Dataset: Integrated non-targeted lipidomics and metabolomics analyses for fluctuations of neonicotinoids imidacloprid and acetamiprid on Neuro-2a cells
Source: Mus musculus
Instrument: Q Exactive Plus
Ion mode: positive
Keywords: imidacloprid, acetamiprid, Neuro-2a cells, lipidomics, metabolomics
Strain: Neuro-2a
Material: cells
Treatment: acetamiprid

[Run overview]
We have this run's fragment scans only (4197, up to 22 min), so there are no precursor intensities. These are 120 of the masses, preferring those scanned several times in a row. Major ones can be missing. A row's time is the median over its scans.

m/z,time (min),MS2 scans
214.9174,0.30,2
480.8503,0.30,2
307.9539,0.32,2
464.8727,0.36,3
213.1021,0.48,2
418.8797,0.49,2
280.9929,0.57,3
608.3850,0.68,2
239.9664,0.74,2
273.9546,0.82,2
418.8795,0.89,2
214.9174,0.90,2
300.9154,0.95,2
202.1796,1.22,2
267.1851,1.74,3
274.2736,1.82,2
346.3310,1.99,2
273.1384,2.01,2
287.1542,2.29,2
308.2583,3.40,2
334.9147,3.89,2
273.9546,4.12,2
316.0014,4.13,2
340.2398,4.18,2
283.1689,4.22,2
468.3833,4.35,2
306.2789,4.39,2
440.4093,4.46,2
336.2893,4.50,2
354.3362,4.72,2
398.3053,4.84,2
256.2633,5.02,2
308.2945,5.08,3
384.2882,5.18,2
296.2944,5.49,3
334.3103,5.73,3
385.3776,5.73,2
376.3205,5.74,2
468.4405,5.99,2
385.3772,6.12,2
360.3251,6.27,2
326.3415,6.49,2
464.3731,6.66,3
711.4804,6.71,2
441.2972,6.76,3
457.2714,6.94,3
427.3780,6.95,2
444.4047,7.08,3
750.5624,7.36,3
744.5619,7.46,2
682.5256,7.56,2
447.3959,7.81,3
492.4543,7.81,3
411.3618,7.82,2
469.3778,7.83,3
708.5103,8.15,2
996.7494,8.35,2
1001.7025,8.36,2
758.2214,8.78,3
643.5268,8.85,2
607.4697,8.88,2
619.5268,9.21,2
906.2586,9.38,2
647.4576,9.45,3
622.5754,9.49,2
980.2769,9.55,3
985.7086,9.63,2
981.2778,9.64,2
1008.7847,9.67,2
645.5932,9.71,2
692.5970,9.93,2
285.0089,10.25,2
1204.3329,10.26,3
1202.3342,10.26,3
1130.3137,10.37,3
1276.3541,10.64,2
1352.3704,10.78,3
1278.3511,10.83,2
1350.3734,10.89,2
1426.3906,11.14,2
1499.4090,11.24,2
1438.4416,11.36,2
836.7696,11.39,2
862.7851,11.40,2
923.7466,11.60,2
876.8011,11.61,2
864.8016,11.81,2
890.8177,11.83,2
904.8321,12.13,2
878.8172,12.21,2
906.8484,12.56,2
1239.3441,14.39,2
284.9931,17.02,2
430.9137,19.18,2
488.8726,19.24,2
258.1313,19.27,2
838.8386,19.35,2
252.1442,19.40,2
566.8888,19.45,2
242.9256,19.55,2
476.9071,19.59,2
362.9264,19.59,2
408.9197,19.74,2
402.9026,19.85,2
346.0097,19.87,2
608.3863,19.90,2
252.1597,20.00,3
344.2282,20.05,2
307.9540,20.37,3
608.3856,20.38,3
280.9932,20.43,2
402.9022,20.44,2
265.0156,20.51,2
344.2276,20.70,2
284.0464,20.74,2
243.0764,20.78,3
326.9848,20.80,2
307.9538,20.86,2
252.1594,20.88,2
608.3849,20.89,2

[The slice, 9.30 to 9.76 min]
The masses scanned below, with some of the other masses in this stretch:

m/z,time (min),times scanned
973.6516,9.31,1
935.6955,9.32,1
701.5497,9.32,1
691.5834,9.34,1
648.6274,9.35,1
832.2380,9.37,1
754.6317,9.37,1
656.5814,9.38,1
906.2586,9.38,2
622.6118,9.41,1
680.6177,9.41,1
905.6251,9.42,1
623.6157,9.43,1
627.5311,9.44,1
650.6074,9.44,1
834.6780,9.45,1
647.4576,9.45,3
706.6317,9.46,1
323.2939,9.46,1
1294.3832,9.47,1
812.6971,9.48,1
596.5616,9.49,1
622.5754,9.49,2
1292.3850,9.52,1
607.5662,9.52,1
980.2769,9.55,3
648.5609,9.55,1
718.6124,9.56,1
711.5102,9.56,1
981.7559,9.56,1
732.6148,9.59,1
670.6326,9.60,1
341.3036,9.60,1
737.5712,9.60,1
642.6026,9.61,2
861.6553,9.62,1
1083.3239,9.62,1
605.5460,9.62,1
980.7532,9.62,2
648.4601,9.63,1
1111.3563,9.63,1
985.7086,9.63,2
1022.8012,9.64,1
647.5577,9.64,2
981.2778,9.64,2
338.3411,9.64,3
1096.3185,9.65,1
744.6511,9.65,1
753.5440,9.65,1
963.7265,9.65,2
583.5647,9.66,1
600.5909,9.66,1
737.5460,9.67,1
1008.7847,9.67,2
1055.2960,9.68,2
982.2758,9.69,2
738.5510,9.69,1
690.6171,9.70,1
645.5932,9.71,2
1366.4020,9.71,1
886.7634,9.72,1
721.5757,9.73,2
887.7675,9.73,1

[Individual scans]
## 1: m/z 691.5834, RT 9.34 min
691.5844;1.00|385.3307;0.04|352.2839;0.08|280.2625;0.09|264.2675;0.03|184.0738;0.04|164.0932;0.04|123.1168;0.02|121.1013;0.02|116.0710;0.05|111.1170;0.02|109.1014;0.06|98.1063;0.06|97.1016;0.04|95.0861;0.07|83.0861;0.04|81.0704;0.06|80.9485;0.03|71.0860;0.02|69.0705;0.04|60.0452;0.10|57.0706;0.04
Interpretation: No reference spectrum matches. No formula scored well. Fragments with one fitting formula: 121.1013 C9H13+, 116.0710 C5H10NO2+, 111.1170 C8H15+, 109.1014 C8H13+, 97.1016 C7H13+, 95.0861 C7H11+, 83.0861 C6H11+, 81.0704 C6H9+, 71.0860 C5H11+, 69.0705 C5H9+, 60.0452 C2H6NO+, 57.0706 C4H9+.

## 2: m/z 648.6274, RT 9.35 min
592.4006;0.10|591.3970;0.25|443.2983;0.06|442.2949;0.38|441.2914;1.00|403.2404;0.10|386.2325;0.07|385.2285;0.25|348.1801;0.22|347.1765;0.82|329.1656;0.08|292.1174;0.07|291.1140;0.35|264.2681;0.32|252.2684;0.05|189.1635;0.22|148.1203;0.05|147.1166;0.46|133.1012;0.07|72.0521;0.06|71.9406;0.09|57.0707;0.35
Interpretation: Level 3: Cer 18:1;O2/24:1 | C42H81NO3 | [M+H]+. Double-bond positions are not determined.
Annotated peaks: 264.2681 C18H34N+ | 252.2684 C17H34N+ | 189.1635 C14H21+ | 147.1166 C11H15+ | 133.1012 C10H13+ | 57.0707 C4H9+

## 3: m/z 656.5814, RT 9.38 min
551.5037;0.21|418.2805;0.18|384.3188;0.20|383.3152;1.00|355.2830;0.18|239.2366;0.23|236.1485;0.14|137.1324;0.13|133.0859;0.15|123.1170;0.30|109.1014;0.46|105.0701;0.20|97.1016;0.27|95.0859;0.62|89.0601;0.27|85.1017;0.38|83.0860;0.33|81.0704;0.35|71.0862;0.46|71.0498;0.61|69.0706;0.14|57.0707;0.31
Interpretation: C39H78NO6+; most likely C39H74O6 as [M+NH4]+. No structure assigned. Confidence 0.96. Likely class: Glycerolipids.
Annotated peaks: 551.5037 C35H67O4+ loss of C4H11NO2 | 383.3152 C23H43O4+ | 239.2366 C16H31O+ | 137.1324 C10H17+ | 109.1014 C8H13+ | 105.0701 C8H9+ | 97.1016 C7H13+ | 95.0859 C7H11+ | 85.1017 C6H13+ | 83.0860 C6H11+ | 81.0704 C6H9+ | 71.0862 C5H11+ | 71.0498 C4H7O+ | 69.0706 C5H9+ | 57.0707 C4H9+

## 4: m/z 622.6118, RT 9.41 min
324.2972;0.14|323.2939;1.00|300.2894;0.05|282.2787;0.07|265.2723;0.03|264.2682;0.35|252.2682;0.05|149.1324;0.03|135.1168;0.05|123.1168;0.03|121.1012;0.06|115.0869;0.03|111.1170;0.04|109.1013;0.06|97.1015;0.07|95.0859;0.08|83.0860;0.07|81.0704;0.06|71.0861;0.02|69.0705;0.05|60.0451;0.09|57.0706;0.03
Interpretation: Fragments are those of a ceramide. Mass fits Cer 18:1;O2/22:0, C40H79NO3, as [M+H]+.
Annotated peaks: 323.2939 C21H39O2+ | 300.2894 C18H38NO2+ | 282.2787 C18H36NO+ | 264.2682 C18H34N+ | 252.2682 C17H34N+ | 135.1168 C10H15+ | 121.1012 C9H13+ | 109.1013 C8H13+ | 97.1015 C7H13+ | 95.0859 C7H11+ | 83.0860 C6H11+ | 81.0704 C6H9+ | 69.0705 C5H9+ | 60.0451 C2H6NO+

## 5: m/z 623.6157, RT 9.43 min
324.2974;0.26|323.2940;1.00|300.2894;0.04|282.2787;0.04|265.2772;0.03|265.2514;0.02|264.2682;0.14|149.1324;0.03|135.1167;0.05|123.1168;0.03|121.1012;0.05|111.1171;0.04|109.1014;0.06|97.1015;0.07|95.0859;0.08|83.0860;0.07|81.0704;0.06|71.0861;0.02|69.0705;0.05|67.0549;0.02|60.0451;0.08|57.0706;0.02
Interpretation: Tentatively the lipid Cer 40:1;O2 (C40H79NO3, [M+H]+). What was isolated is the M+1 isotope of that ion. Confidence 0.65.

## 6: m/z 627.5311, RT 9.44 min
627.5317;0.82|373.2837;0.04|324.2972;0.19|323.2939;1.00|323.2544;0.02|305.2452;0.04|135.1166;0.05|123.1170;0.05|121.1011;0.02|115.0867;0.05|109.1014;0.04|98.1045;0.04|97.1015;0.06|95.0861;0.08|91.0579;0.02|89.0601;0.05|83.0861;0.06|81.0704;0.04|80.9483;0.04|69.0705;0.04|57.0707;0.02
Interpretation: C39H72NaO4+; most likely C39H72O4 as [M+Na]+. No structure assigned. Confidence 0.89. Likely class: Fatty Acyls.
Annotated peaks: 627.5317 C39H72NaO4+ precursor | 305.2452 C18H34NaO2+ | 135.1166 C10H15+ | 109.1014 C8H13+ | 97.1015 C7H13+ | 95.0861 C7H11+ | 83.0861 C6H11+ | 81.0704 C6H9+

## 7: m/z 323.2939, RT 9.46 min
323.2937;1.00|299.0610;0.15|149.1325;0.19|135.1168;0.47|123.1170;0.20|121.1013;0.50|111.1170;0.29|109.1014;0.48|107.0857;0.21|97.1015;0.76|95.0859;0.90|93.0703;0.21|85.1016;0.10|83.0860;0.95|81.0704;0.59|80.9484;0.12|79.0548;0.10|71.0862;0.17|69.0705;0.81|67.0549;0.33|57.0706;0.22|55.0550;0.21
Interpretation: The ion is C21H39O2+. Possibly formed in the source. Confidence 1.00.
Annotated peaks: 323.2937 C21H39O2+ precursor | 149.1325 C11H17+ loss of C10H22O2 | 135.1168 C10H15+ loss of C11H24O2 | 121.1013 C9H13+ | 111.1170 C8H15+ | 109.1014 C8H13+ | 107.0857 C8H11+ | 97.1015 C7H13+ | 95.0859 C7H11+ | 93.0703 C7H9+ | 85.1016 C6H13+ | 83.0860 C6H11+ | 81.0704 C6H9+ | 79.0548 C6H7+ | 71.0862 C5H11+ | 69.0705 C5H9+ | 67.0549 C5H7+ | 57.0706 C4H9+ | 55.0550 C4H7+

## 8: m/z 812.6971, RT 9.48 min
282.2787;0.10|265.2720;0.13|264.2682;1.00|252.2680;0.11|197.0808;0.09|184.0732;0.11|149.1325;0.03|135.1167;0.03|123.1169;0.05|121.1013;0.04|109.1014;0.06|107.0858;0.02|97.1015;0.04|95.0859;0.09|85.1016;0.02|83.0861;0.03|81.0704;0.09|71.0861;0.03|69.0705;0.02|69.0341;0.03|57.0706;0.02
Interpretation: Fragments are those of a hexosylceramide. Mass fits HexCer 18:1;O2/24:0, C48H93NO8, as [M+H]+. Double-bond positions are not determined.
Annotated peaks: 282.2787 C18H36NO+ | 264.2682 C18H34N+ | 197.0808 C10H13O4+ | 121.1013 C9H13+ | 109.1014 C8H13+ | 95.0859 C7H11+ | 81.0704 C6H9+

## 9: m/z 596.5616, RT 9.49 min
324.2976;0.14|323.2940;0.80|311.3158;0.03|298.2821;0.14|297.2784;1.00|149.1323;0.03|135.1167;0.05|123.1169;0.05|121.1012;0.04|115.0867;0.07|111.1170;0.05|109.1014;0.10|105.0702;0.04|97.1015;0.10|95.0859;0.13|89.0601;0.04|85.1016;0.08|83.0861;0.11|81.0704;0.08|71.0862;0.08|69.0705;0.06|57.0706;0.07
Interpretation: C37H74NO4+; most likely C37H70O4 as [M+NH4]+. No structure assigned. Confidence 0.90.
Annotated peaks: 323.2940 C21H39O2+ | 297.2784 C19H37O2+ | 135.1167 C10H15+ | 121.1012 C9H13+ | 111.1170 C8H15+ | 109.1014 C8H13+ | 105.0702 C8H9+ | 97.1015 C7H13+ | 95.0859 C7H11+ | 85.1016 C6H13+ | 83.0861 C6H11+ | 81.0704 C6H9+ | 71.0862 C5H11+ | 69.0705 C5H9+ | 57.0706 C4H9+
Structure candidates for C37H70O4 [M+NH4]+, most likely first: [(2S)-2-hexadecanoyloxypropyl] (E)-octadec-9-enoate, CCCCCCCCC=CCCCCCCCC(=O)OCC(C)OC(=O)CCCCCCCCCCCCCCC (0.08) | 1-hexadecanoyloxypropan-2-yl (Z)-octadec-9-enoate, CCCCCCCCC=CCCCCCCCC(=O)OC(C)COC(=O)CCCCCCCCCCCCCCC (0.08) | something else (0.84)

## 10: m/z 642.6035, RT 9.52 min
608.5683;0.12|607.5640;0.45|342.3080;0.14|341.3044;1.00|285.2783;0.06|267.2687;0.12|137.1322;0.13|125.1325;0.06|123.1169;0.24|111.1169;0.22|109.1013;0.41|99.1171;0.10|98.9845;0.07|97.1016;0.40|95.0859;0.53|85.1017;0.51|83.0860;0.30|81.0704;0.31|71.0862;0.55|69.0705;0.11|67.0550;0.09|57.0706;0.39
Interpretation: DG 18:0_18:0, C39H76O5, [M+NH4]+; diacylglycerol by its class-specific fragments.
Annotated peaks: 341.3044 C21H41O3+ | 285.2783 C18H37O2+ | 267.2687 C18H35O+ | 137.1322 C10H17+ | 125.1325 C9H17+ | 111.1169 C8H15+ | 109.1013 C8H13+ | 99.1171 C7H15+ | 97.1016 C7H13+ | 95.0859 C7H11+ | 85.1017 C6H13+ | 83.0860 C6H11+ | 81.0704 C6H9+ | 71.0862 C5H11+ | 69.0705 C5H9+ | 67.0550 C5H7+ | 57.0706 C4H9+

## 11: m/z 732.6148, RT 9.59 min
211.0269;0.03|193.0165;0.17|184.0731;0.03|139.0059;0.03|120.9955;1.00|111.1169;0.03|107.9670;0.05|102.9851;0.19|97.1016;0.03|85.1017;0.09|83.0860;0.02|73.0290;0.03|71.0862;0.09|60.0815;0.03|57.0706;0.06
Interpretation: Best ion formula, uncertain: C42H86NO6S+. Confidence 0.68.
Annotated peaks: 193.0165 C6H9O5S+ | 120.9955 C3H5O3S+ | 102.9851 C3H3O2S+ | 85.1017 C6H13+ | 71.0862 C5H11+ | 57.0706 C4H9+
Structure candidates for C42H82O6S [M+NH4]+, most likely first: octadecyl 3-(3-octadecoxy-3-oxopropyl)sulfonylpropanoate, CCCCCCCCCCCCCCCCCCOC(=O)CCS(=O)(=O)CCC(=O)OCCCCCCCCCCCCCCCCCC (0.24) | something else (0.76)

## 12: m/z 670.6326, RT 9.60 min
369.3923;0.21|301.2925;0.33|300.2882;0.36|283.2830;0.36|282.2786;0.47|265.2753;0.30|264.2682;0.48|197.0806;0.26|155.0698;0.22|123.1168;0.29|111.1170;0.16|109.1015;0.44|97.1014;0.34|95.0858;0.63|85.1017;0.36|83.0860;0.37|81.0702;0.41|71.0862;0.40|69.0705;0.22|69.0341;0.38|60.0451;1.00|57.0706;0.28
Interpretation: Probably Cer 41:0;O4, C41H83NO5, as [M+H]+. Confidence 0.87.
Annotated peaks: 282.2786 C18H36NO+ | 264.2682 C18H34N+ | 155.0698 C8H11O3+ | 111.1170 C8H15+ | 109.1015 C8H13+ | 97.1014 C7H13+ | 95.0858 C7H11+ | 85.1017 C6H13+ | 83.0860 C6H11+ | 81.0702 C6H9+ | 71.0862 C5H11+ | 69.0705 C5H9+ | 69.0341 C4H5O+ | 60.0451 C2H6NO+ | 57.0706 C4H9+

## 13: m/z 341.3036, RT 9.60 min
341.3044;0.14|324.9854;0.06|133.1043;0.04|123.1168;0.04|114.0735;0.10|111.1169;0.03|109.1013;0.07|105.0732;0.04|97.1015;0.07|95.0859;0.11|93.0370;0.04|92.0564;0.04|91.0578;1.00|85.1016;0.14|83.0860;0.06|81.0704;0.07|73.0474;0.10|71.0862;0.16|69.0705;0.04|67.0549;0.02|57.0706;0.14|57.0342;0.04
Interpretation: The ion is C21H41O3+. Much of the strong signal is not assigned to this ion.

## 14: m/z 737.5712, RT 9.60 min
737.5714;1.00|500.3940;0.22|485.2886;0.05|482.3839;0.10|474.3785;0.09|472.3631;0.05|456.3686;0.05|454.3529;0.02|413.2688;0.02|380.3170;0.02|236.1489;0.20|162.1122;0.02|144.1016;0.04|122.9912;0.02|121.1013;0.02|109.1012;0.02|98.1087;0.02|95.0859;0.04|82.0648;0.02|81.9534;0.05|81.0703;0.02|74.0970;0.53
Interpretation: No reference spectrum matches. No formula scored well. Fragments with one fitting formula: 95.0859 C7H11+, 74.0970 C4H12N+.

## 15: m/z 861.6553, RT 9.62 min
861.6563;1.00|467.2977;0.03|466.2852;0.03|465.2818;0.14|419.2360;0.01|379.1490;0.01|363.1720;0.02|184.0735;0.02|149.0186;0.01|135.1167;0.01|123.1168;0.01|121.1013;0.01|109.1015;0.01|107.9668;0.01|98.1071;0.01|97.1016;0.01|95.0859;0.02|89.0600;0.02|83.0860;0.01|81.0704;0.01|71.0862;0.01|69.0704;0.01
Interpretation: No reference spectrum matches. No formula scored well. Fragments with one fitting formula: 135.1167 C10H15+, 121.1013 C9H13+, 109.1015 C8H13+, 97.1016 C7H13+, 95.0859 C7H11+, 89.0600 C4H9O2+, 83.0860 C6H11+, 81.0704 C6H9+, 71.0862 C5H11+, 69.0704 C5H9+.

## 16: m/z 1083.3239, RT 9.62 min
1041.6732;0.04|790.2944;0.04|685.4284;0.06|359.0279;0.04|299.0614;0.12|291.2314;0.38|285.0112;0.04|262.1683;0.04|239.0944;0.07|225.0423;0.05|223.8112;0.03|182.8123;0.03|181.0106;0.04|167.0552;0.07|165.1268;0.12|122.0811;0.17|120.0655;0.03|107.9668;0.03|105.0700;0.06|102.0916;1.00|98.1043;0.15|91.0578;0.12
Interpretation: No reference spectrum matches. No formula scored well. Fragments with one fitting formula: 122.0811 C4H12NO3+, 105.0700 C8H9+, 102.0916 C5H12NO+.

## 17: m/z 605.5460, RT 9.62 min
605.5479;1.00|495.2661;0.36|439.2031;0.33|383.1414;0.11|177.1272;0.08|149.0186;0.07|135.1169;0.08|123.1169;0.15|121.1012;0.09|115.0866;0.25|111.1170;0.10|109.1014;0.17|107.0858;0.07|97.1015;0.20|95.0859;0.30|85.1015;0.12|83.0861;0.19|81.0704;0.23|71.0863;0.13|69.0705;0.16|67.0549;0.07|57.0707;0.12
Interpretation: The ion is C37H74NaO4+. Confidence 0.94. Likely class: Glycerolipids. This ion alone may not settle the call.
Annotated peaks: 605.5479 C37H74NaO4+ precursor | 177.1272 C12H17O+ | 135.1169 C10H15+ | 121.1012 C9H13+ | 111.1170 C8H15+ | 109.1014 C8H13+ | 107.0858 C8H11+ | 97.1015 C7H13+ | 95.0859 C7H11+ | 85.1015 C6H13+ | 83.0861 C6H11+ | 81.0704 C6H9+ | 71.0863 C5H11+ | 69.0705 C5H9+ | 67.0549 C5H7+ | 57.0707 C4H9+

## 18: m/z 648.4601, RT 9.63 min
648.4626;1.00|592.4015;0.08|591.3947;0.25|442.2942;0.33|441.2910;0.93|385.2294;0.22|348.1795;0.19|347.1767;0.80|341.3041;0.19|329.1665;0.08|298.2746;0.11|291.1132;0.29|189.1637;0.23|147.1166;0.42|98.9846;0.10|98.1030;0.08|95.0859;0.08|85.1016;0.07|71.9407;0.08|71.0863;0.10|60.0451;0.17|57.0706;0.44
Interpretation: C42H64O3P+; most likely C42H63O3P as [M+H]+. No structure assigned. Confidence 0.84. Likely class: Benzene and substituted derivatives. What was isolated is the M+1 isotope of that ion.

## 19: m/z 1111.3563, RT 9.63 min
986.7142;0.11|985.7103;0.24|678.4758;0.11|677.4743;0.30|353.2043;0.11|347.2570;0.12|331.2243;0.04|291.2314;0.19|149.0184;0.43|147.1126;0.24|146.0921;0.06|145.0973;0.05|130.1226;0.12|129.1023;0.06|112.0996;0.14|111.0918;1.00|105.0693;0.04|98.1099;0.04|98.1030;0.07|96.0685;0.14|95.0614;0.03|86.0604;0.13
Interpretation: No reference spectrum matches. No formula scored well. Fragments with one fitting formula: 147.1126 C6H15N2O2+, 146.0921 C5H12N3O2+, 145.0973 C6H13N2O2+, 129.1023 C6H13N2O+, 111.0918 C6H11N2+, 86.0604 C4H8NO+.

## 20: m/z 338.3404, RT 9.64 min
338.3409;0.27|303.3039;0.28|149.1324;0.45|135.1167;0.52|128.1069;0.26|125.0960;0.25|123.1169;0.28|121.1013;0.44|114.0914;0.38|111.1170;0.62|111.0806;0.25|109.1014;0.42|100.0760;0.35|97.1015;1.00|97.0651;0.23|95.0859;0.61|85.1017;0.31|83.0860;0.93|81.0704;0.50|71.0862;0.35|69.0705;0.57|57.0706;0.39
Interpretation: Best ion formula, uncertain: C22H44NO+. Confidence 0.84. Likely class: Fatty Acyls.
Annotated peaks: 338.3409 C22H44NO+ precursor | 149.1324 C11H17+ | 135.1167 C10H15+ | 128.1069 C7H14NO+ | 125.0960 C8H13O+ | 121.1013 C9H13+ | 114.0914 C6H12NO+ | 111.1170 C8H15+ | 111.0806 C7H11O+ | 109.1014 C8H13+ | 100.0760 C5H10NO+ | 97.1015 C7H13+ | 97.0651 C6H9O+ | 95.0859 C7H11+ | 85.1017 C6H13+ | 83.0860 C6H11+ | 81.0704 C6H9+ | 71.0862 C5H11+ | 69.0705 C5H9+ | 57.0706 C4H9+

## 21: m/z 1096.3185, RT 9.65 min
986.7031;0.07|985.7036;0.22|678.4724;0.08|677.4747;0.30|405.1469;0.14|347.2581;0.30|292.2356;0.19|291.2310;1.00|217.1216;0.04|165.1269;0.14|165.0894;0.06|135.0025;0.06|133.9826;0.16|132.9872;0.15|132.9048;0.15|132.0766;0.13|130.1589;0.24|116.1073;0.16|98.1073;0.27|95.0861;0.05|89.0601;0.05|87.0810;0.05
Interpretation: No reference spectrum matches. No formula scored well. Fragments with one fitting formula: 130.1589 C8H20N+, 116.1073 C6H14NO+, 95.0861 C7H11+, 87.0810 C5H11O+.

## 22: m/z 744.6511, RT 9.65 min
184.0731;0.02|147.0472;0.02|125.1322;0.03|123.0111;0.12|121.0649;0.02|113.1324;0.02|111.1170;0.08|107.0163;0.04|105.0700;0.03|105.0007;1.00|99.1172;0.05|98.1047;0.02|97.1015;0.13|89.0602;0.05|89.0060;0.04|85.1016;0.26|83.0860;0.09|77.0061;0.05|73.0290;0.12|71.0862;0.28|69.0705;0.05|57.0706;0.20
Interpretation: C44H90NO5S+; most likely C44H86O5S as [M+NH4]+. No structure assigned. Confidence 0.78.
Annotated peaks: 123.0111 C3H7O3S+ | 111.1170 C8H15+ | 105.0007 C3H5O2S+ | 99.1172 C7H15+ | 97.1015 C7H13+ | 85.1016 C6H13+ | 83.0860 C6H11+ | 77.0061 C2H5OS+ | 73.0290 C3H5O2+ | 71.0862 C5H11+ | 69.0705 C5H9+ | 57.0706 C4H9+

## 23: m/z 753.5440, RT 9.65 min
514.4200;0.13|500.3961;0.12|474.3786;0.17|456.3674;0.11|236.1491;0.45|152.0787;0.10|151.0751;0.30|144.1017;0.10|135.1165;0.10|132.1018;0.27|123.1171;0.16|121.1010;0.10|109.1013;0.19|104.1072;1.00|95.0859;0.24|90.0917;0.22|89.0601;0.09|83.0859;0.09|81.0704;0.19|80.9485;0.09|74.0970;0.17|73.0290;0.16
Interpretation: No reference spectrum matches. No formula scored well. Fragments with one fitting formula: 135.1165 C10H15+, 121.1010 C9H13+, 109.1013 C8H13+, 104.1072 C5H14NO+, 95.0859 C7H11+, 90.0917 C4H12NO+, 89.0601 C4H9O2+, 83.0859 C6H11+, 81.0704 C6H9+, 74.0970 C4H12N+, 73.0290 C3H5O2+.

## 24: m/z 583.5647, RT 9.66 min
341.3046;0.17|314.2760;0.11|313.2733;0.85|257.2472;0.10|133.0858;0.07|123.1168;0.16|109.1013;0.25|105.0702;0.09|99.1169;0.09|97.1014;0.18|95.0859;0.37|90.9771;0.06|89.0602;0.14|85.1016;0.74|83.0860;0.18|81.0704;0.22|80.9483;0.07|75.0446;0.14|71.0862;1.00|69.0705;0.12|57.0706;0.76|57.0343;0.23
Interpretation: The ion is C37H75O4+. Confidence 1.00. Likely class: Glycerolipids.
Annotated peaks: 341.3046 C21H41O3+ | 313.2733 C19H37O3+ | 257.2472 C16H33O2+ | 109.1013 C8H13+ | 105.0702 C8H9+ | 99.1169 C7H15+ | 97.1014 C7H13+ | 95.0859 C7H11+ | 85.1016 C6H13+ | 83.0860 C6H11+ | 81.0704 C6H9+ | 75.0446 C3H7O2+ | 71.0862 C5H11+ | 69.0705 C5H9+ | 57.0706 C4H9+ | 57.0343 C3H5O+

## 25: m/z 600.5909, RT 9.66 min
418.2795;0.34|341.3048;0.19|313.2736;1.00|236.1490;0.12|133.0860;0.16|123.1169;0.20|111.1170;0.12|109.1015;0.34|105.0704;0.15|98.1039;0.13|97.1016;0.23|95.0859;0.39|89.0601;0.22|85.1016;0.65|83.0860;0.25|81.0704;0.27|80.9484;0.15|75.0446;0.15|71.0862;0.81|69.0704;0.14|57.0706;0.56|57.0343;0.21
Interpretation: [M+NH4]+ of C37H74O4; a weak lead is 2,3-dihydroxypropyl 6,6-bis(6-methylheptyl)octadecanoate, CCCCCCCCCCCCC(CCCCCC(C)C)(CCCCCC(C)C)CCCCC(=O)OCC(O)CO or something close to it. Confidence 0.50. Likely class: Glycerolipids.
Annotated peaks: 313.2736 C19H37O3+ | 111.1170 C8H15+ | 109.1015 C8H13+ | 105.0704 C8H9+ | 97.1016 C7H13+ | 95.0859 C7H11+ | 85.1016 C6H13+ | 83.0860 C6H11+ | 81.0704 C6H9+ | 75.0446 C3H7O2+ | 71.0862 C5H11+ | 69.0704 C5H9+ | 57.0706 C4H9+ | 57.0343 C3H5O+

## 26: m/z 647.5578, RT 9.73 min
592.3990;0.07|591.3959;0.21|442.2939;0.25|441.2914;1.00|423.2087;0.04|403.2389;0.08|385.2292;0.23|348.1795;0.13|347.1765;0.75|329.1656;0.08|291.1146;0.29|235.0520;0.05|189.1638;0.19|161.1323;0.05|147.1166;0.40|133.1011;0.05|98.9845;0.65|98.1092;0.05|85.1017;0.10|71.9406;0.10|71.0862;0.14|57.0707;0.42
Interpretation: This mass peaks at the same time as that of scan 10, and together they fit one molecule, C39H76O5, as [M+NH4]+ there and [M+Na]+ here. So this ion is probably C39H76NaO5+.

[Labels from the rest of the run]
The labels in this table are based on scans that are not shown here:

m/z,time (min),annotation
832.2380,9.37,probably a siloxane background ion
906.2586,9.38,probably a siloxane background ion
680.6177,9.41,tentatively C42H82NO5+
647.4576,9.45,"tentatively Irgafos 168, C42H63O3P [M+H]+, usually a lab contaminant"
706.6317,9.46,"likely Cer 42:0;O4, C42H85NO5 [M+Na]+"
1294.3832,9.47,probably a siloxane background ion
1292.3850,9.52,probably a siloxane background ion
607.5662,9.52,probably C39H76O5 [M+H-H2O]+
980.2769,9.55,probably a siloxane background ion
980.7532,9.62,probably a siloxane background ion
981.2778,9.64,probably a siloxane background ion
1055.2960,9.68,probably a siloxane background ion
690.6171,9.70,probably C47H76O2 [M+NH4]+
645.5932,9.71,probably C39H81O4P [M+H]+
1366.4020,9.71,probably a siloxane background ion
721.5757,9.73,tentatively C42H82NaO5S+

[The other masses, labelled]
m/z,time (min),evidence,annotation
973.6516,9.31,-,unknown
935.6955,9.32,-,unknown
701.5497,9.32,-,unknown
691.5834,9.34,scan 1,unknown
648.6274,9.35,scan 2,"Cer 18:1;O2/24:1, C42H81NO3 [M+H]+"
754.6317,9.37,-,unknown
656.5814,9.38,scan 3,probably C39H74O6 [M+NH4]+
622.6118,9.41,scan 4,"Cer 18:1;O2/22:0, C40H79NO3 [M+H]+"
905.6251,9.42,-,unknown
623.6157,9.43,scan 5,perhaps an isotope peak of C40H80NO3+
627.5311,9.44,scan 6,probably C39H72O4 [M+Na]+
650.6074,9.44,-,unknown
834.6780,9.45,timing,probably [M+Na]+ of the molecule that gives 812.6971 (HexCer 18:1;O2/24:0)
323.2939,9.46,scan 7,C21H39O2+
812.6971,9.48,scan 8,"HexCer 18:1;O2/24:0, C48H93NO8 [M+H]+"
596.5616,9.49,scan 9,probably C37H70O4 [M+NH4]+
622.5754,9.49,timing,probably [M+NH4]+ of the molecule that gives 627.5311 (C39H72O4)
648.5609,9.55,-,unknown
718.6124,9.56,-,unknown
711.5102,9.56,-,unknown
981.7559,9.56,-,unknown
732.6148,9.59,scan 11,tentatively C42H86NO6S+
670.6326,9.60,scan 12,"likely Cer 41:0;O4, C41H83NO5 [M+H]+"
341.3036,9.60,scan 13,probably C21H41O3+ (the spectrum may be mixed)
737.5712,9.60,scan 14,unknown
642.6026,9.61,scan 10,"DG 18:0_18:0, C39H76O5 [M+NH4]+"
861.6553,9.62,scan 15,unknown
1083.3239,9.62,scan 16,unknown
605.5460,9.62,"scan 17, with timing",probably [M+Na]+ of the molecule that gives 600.5909 (C37H74O4)
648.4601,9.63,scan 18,perhaps an isotope peak of C42H64O3P+
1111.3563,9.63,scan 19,unknown
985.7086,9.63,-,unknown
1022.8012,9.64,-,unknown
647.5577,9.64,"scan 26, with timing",probably [M+Na]+ of the molecule that gives 642.6026 (DG 18:0_18:0)
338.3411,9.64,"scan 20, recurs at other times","tentatively C22H44NO+ (perhaps background, or a peak's tail)"
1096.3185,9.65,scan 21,unknown
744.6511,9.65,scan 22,probably C44H86O5S [M+NH4]+
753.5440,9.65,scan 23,unknown
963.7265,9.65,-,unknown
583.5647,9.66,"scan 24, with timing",probably [M+H]+ of the molecule that gives 600.5909 (C37H74O4)
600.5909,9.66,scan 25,"tentatively 2,3-dihydroxypropyl 6,6-bis(6-methylheptyl)octadecanoate or an isomer, C37H74O4 [M+NH4]+"
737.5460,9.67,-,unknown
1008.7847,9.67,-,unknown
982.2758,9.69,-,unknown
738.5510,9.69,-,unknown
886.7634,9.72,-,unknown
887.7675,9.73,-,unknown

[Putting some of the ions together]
- At 9.44 min, 2 masses probably come from one molecule, C39H72O4: 627.5311 [M+Na]+ and 622.5754 [M+NH4]+.
- At 9.48 min, 2 masses probably come from one molecule, HexCer 18:1;O2/24:0 (C48H93NO8): 812.6971 [M+H]+ and 834.6780 [M+Na]+.
- At 9.61 min, 2 masses probably come from one molecule, DG 18:0_18:0 (C39H76O5): 642.6026 [M+NH4]+ and 647.5577 [M+Na]+.
- At 9.66 min, 3 masses probably come from one molecule, tentatively 2,3-dihydroxypropyl 6,6-bis(6-methylheptyl)octadecanoate or an isomer (C37H74O4): 600.5909 [M+NH4]+, 583.5647 [M+H]+ and 605.5460 [M+Na]+.